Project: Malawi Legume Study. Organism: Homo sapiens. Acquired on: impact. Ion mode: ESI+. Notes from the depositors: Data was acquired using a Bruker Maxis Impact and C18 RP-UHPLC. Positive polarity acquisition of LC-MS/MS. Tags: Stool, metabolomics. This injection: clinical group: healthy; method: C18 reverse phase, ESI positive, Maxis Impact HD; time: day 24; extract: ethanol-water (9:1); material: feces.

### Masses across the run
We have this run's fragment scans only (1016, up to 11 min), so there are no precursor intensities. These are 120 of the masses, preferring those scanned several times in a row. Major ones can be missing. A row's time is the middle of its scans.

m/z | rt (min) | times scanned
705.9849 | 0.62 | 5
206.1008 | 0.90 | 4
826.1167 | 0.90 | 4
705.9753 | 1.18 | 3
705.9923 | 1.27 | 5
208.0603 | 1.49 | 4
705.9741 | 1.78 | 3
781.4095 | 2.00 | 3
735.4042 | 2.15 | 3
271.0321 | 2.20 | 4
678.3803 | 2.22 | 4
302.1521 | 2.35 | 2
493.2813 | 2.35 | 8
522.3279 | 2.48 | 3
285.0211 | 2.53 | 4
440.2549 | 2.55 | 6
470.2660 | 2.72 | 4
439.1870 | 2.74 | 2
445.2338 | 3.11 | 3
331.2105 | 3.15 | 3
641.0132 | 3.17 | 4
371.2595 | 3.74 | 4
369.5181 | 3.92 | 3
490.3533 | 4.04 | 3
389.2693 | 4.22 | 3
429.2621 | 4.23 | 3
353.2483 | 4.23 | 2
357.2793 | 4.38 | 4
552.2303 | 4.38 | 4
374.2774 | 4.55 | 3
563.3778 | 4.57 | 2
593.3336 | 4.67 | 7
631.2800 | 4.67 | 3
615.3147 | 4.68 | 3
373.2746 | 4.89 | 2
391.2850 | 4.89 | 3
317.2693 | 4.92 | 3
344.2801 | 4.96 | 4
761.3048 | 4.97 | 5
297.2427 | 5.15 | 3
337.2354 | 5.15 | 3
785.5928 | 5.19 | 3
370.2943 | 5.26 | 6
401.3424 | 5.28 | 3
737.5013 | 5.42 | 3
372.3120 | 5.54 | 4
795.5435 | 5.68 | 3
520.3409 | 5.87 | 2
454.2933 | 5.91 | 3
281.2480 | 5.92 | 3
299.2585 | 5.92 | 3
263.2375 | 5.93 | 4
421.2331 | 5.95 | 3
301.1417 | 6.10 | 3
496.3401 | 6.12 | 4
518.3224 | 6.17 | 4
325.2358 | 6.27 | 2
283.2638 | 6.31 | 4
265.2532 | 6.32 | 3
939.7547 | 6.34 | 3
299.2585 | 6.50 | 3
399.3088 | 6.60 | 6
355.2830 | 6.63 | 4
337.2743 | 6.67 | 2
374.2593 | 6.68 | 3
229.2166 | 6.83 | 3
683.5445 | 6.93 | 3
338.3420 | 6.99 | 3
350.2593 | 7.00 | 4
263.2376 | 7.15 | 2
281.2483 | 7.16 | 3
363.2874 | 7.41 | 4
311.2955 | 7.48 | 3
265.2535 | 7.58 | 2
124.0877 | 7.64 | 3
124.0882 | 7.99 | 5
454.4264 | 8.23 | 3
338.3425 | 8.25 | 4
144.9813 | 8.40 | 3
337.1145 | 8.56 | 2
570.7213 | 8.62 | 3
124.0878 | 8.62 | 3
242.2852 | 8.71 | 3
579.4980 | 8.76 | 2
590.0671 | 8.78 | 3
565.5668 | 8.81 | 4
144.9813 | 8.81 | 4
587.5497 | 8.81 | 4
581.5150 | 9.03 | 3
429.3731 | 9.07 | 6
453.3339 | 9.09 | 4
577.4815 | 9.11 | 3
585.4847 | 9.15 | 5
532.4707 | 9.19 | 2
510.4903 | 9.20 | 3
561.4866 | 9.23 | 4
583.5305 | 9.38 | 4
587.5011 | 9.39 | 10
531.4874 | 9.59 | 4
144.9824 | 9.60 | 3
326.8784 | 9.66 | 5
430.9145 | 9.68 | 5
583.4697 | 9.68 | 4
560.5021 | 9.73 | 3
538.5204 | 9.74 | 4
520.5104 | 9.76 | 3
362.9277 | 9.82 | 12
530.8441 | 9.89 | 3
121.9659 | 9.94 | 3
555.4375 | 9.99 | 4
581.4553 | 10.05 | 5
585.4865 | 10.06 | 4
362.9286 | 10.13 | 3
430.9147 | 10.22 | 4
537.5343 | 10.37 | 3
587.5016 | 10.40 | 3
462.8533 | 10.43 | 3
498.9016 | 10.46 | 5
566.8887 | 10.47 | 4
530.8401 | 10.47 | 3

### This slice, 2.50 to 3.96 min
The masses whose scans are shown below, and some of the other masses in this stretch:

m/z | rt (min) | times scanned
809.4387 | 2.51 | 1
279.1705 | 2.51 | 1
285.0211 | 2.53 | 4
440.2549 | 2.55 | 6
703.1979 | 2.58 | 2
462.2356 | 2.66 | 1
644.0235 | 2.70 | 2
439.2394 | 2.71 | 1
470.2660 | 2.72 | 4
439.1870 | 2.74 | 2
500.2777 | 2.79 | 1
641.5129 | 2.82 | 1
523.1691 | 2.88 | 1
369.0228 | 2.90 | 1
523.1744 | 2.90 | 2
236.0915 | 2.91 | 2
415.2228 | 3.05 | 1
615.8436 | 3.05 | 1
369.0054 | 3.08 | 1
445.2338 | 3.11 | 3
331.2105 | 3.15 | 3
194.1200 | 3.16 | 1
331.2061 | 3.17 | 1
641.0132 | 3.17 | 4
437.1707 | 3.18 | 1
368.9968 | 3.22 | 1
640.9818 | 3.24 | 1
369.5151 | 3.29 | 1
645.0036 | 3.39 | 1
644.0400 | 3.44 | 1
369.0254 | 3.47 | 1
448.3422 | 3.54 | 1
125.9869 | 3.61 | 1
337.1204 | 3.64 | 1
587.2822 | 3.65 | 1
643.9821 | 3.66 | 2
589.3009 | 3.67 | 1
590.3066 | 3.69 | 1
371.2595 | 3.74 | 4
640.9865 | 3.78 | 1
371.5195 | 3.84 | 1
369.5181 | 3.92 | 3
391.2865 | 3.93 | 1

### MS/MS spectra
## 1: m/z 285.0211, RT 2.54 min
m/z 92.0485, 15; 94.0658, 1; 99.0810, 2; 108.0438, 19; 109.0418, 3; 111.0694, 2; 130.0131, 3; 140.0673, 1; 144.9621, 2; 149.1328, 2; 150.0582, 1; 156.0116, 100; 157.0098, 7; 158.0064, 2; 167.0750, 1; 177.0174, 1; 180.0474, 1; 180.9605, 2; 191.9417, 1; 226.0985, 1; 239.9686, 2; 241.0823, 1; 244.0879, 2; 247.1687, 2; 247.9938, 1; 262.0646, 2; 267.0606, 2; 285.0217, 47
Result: [M+H]+ of C10H9ClN4O2S; best candidate, uncertain: Sulfachloropyridazine, Nc1ccc(S(=O)(=O)Nc2ccc(Cl)nn2)cc1. Class: Benzene and substituted derivatives. A better scan would help confirm this.
Structure candidates for C10H9ClN4O2S [M+H]+, most likely first: Sulfachloropyridazine, Nc1ccc(S(=O)(=O)Nc2ccc(Cl)nn2)cc1: 0.52; Sulfaclozine, Nc1ccc(S(=O)(=O)Nc2cncc(Cl)n2)cc1: 0.33; sulfachlorpyrazine, Nc1ccc(S(=O)(=O)Nc2cnc(Cl)cn2)cc1: 0.04; none of these: 0.11
Assigned peaks: m/z 108.0438 C6H6NO+ (C4H4ClN3OS lost); m/z 156.0116 C6H6NO2S+ (C4H4ClN3 lost); m/z 285.0217 C10H10ClN4O2S+ (precursor)

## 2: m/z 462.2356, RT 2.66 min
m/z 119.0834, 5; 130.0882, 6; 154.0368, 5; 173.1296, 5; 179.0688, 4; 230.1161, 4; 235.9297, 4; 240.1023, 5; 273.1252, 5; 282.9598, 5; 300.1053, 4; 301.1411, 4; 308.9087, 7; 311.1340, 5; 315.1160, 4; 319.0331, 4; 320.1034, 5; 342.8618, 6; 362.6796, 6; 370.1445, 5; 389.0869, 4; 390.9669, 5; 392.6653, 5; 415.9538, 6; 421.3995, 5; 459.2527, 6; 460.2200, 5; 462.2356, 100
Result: Tentative composition C25H33N3NaO4+. This ion alone may not settle the call.

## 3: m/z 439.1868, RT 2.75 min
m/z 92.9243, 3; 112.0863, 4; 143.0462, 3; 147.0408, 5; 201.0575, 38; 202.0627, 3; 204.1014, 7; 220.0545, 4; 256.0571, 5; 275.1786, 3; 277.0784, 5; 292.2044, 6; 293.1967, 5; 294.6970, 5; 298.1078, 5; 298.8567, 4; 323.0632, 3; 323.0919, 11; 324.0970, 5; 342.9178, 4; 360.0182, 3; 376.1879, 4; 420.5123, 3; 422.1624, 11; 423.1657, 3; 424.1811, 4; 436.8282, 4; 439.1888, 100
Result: Tentative composition C24H27N2O6+.
Assigned peaks: m/z 143.0462 C5H7N2O3+; m/z 147.0408 C4H7N2O4+; m/z 204.1014 C12H14NO2+; m/z 275.1786 C21H23+ (C3H4N2O6 lost); m/z 298.1078 C17H16NO4+ (C7H11NO2 lost); m/z 323.0919 C19H15O5+ (C5H12N2O lost); m/z 439.1888 C24H27N2O6+ (precursor)

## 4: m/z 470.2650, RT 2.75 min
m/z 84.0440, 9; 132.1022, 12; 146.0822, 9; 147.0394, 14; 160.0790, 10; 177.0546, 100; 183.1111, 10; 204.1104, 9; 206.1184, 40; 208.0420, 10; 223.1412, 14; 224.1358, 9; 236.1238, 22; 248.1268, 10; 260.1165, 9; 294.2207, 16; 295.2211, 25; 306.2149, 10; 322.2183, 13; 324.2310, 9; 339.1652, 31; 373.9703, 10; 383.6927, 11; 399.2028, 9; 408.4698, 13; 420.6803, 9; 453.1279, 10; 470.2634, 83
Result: Tentative composition C26H36N3O5+.
Assigned peaks: m/z 84.0440 C4H6NO+; m/z 132.1022 C6H14NO2+; m/z 146.0822 C6H12NO3+; m/z 147.0394 C4H7N2O4+; m/z 177.0546 C10H9O3+; m/z 206.1184 C12H16NO2+; m/z 236.1238 C8H18N3O5+; m/z 294.2207 C21H28N+ (C5H8N2O5 lost); m/z 322.2183 C22H28NO+ (C4H8N2O4 lost); m/z 470.2634 C26H36N3O5+ (precursor)

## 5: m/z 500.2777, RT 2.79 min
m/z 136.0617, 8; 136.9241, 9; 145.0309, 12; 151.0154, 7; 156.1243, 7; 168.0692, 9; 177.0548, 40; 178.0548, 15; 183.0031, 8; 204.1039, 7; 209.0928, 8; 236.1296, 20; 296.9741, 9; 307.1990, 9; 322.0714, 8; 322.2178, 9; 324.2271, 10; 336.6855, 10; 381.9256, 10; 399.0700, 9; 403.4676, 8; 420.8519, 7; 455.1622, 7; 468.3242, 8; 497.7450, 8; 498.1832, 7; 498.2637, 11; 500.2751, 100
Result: The ion is C27H38N3O6+. A better scan would help confirm this.

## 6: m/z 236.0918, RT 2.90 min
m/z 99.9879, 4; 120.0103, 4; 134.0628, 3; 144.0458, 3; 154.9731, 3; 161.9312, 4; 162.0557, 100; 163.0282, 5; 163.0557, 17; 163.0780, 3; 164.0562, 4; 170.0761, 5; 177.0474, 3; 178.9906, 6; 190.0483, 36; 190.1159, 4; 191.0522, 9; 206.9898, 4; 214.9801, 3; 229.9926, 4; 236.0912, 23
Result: C12H14NO4+; most likely C12H13NO4 as [M+H]+. No structure assigned. A better scan would help confirm this.
Assigned peaks: m/z 162.0557 C9H8NO2+ (C3H6O2 lost); m/z 236.0912 C12H14NO4+ (precursor)

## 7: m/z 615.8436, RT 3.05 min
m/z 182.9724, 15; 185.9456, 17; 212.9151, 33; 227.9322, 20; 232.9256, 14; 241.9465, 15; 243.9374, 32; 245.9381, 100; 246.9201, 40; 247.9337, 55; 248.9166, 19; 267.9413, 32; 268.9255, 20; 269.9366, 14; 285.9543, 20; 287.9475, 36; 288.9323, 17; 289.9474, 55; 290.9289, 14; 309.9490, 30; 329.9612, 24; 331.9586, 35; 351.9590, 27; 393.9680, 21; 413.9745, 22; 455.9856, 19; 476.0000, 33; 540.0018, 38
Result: Likely inorganic or metal-containing ion.

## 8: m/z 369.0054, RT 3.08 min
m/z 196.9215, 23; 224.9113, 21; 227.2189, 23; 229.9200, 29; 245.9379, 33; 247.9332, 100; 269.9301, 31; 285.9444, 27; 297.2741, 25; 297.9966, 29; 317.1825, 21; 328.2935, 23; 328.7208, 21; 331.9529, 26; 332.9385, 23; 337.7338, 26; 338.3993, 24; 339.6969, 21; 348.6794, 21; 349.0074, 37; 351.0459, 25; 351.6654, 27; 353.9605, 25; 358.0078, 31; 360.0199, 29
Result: Likely inorganic or metal-containing ion.

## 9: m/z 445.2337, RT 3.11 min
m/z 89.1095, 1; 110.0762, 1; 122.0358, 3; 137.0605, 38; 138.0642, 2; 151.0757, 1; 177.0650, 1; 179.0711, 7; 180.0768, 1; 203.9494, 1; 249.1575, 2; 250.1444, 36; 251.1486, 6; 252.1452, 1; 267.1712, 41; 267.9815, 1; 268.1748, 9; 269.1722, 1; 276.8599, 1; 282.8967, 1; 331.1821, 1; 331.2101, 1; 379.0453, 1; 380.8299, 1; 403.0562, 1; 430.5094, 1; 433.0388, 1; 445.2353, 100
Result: [M+H]+ of C24H32N2O6; best candidate, uncertain: JBIR-94, COc1cc(CCC(=O)NCCCCNC(=O)CCc2ccc(O)c(OC)c2)ccc1O. Class: Phenols.
Structure candidates for C24H32N2O6 [M+H]+, most likely first: JBIR-94, COc1cc(CCC(=O)NCCCCNC(=O)CCc2ccc(O)c(OC)c2)ccc1O: 0.66; none of these: 0.34
Assigned peaks: m/z 137.0605 C8H9O2+; m/z 179.0711 C10H11O3+; m/z 250.1444 C14H20NO3+ (C10H13NO3 lost); m/z 267.1712 C14H23N2O3+ (C10H10O3 lost); m/z 445.2353 C24H33N2O6+ (precursor)

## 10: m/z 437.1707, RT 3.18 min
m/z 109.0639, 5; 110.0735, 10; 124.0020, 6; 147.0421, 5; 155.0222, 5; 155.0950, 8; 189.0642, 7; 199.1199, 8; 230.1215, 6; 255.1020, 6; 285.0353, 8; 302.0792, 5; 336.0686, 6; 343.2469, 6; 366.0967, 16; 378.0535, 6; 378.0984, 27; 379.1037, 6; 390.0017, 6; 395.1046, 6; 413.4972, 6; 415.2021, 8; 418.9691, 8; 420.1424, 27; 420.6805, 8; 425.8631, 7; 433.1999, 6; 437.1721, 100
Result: Tentative composition C24H25N2O6+. A better scan would help confirm this.

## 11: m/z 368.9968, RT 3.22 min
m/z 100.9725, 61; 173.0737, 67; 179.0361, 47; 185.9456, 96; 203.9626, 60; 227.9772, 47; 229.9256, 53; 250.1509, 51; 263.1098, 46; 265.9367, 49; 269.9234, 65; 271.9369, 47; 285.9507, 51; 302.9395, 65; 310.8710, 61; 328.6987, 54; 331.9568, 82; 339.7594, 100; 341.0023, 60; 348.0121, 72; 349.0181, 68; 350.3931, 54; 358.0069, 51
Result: Likely inorganic or metal-containing ion.

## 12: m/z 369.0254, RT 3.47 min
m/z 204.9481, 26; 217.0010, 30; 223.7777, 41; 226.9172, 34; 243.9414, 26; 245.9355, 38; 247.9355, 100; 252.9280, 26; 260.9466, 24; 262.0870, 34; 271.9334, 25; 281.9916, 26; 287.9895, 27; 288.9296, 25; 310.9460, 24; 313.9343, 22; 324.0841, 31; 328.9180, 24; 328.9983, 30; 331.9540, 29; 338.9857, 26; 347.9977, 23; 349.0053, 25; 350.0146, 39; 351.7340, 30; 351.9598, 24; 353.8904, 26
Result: Likely inorganic or metal-containing ion.

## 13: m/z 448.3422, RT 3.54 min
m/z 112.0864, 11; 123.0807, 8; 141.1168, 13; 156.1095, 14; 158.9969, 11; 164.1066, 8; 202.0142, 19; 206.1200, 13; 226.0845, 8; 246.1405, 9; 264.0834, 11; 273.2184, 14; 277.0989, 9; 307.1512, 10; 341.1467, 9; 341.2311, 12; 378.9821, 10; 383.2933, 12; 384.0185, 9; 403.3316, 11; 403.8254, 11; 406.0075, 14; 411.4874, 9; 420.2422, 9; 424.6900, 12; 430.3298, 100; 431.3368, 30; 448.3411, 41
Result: Tentative composition C27H46NO4+.

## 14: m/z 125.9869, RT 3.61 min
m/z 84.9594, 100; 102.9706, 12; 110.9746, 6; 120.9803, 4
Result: Probably not a sample metabolite as such: calcium adduct ion, CaC3H4NO2+.

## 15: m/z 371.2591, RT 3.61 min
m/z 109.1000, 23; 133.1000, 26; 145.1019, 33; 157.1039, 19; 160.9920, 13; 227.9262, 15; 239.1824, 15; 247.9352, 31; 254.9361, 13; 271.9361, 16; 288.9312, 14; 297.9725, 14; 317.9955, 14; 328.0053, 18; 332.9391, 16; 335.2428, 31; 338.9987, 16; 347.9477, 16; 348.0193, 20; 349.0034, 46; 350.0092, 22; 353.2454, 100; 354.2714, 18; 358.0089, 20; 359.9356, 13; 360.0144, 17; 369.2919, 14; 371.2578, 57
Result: The ion is C24H35O3+. A better scan would help confirm this. Some main peaks are unassigned, so the spectrum may be mixed.

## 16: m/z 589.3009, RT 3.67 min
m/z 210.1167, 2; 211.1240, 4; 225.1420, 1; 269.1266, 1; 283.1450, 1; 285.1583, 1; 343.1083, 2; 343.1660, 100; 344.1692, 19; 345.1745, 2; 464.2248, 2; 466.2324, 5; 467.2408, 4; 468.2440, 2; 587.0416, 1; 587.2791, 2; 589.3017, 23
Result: [M+H]+ of C33H40N4O6; best candidate, uncertain: C=CC1=C(C)C(CC2=NC(=Cc3[nH]c(CC4NC(=O)C(C)=C4CC)c(C)c3CCC(=O)O)C(CCC(=O)O)=C2C)NC1=O. Class: Tetrapyrroles and derivatives.
Structure candidates for C33H40N4O6 [M+H]+, most likely first: C=CC1=C(C)C(CC2=NC(=Cc3[nH]c(CC4NC(=O)C(C)=C4CC)c(C)c3CCC(=O)O)C(CCC(=O)O)=C2C)NC1=O: 0.55; none of these: 0.45
Assigned peaks: m/z 343.1660 C19H23N2O4+; m/z 466.2324 C26H32N3O5+ (C7H9NO lost); m/z 589.3017 C33H41N4O6+ (precursor)

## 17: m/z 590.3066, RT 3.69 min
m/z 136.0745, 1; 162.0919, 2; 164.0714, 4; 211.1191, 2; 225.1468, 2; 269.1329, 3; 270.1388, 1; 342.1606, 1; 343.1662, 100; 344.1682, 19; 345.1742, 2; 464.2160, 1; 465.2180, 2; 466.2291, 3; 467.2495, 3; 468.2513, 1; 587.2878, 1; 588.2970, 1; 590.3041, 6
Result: [M+H]+ of C33H40N4O6; best candidate, uncertain: C=CC1=C(C)C(CC2=NC(=Cc3[nH]c(CC4NC(=O)C(C)=C4CC)c(C)c3CCC(=O)O)C(CCC(=O)O)=C2C)NC1=O. Class: Tetrapyrroles and derivatives. The selected precursor is its M+1 isotope peak.

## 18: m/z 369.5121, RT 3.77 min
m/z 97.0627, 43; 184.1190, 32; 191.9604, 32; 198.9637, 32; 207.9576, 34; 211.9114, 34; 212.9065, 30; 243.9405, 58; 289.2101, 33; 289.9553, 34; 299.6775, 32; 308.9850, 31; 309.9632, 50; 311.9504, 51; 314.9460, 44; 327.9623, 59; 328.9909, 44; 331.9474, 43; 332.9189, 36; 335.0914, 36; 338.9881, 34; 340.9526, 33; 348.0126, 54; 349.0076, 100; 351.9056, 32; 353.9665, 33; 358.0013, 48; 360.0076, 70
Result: Likely inorganic or metal-containing ion.

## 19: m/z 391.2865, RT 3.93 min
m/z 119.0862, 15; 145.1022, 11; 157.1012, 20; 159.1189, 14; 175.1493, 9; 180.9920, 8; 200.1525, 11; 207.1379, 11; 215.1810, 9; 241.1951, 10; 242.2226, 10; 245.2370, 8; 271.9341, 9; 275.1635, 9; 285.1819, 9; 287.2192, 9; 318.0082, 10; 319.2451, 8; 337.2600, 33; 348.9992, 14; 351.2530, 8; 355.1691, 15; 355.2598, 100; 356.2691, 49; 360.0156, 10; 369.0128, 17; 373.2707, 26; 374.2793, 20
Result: The ion is C24H39O4+. A better scan would help confirm this.

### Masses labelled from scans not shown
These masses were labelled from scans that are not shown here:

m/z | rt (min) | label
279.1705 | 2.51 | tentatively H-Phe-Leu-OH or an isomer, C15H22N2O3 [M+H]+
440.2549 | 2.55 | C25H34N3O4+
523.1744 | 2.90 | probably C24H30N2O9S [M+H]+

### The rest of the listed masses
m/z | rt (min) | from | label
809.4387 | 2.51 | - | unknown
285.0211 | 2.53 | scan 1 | tentatively Sulfachloropyridazine, C10H9ClN4O2S [M+H]+, often an added standard
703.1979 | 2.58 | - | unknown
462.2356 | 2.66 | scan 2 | tentatively C25H33N3NaO4+
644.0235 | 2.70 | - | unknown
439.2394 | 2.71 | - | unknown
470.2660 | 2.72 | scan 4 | tentatively C26H36N3O5+
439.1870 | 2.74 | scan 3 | tentatively C24H27N2O6+
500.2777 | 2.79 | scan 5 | probably C27H38N3O6+
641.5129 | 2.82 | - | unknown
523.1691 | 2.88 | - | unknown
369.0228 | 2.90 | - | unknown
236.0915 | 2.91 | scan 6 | probably C12H13NO4 [M+H]+
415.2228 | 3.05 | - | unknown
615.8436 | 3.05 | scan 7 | probably an inorganic or metal-containing ion
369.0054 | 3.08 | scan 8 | probably an inorganic or metal-containing ion
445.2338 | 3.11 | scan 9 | tentatively JBIR-94, C24H32N2O6 [M+H]+
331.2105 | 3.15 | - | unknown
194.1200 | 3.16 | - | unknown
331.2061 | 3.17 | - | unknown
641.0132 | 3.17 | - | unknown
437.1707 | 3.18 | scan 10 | tentatively C24H25N2O6+
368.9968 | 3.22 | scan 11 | probably an inorganic or metal-containing ion
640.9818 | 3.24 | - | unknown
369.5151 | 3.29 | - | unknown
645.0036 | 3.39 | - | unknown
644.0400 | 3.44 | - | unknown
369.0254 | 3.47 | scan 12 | probably an inorganic or metal-containing ion
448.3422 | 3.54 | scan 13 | tentatively C27H46NO4+
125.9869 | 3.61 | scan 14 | probably a calcium adduct ion
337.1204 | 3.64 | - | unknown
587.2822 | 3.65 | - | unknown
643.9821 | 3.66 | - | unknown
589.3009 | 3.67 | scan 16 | tentatively C=CC1=C(C)C(CC2=NC(=Cc3[nH]c(CC4NC(=O)C(C)=C4CC)c(C)c3CCC(=O)O)C(CCC(=O)O)=C2C)NC1=O, C33H40N4O6 [M+H]+
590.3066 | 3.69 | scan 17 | perhaps an isotope peak of C33H41N4O6+
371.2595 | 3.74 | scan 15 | probably C24H35O3+ (the spectrum may be mixed)
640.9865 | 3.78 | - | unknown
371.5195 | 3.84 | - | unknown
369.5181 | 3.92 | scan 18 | probably an inorganic or metal-containing ion
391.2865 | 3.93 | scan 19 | probably C24H39O4+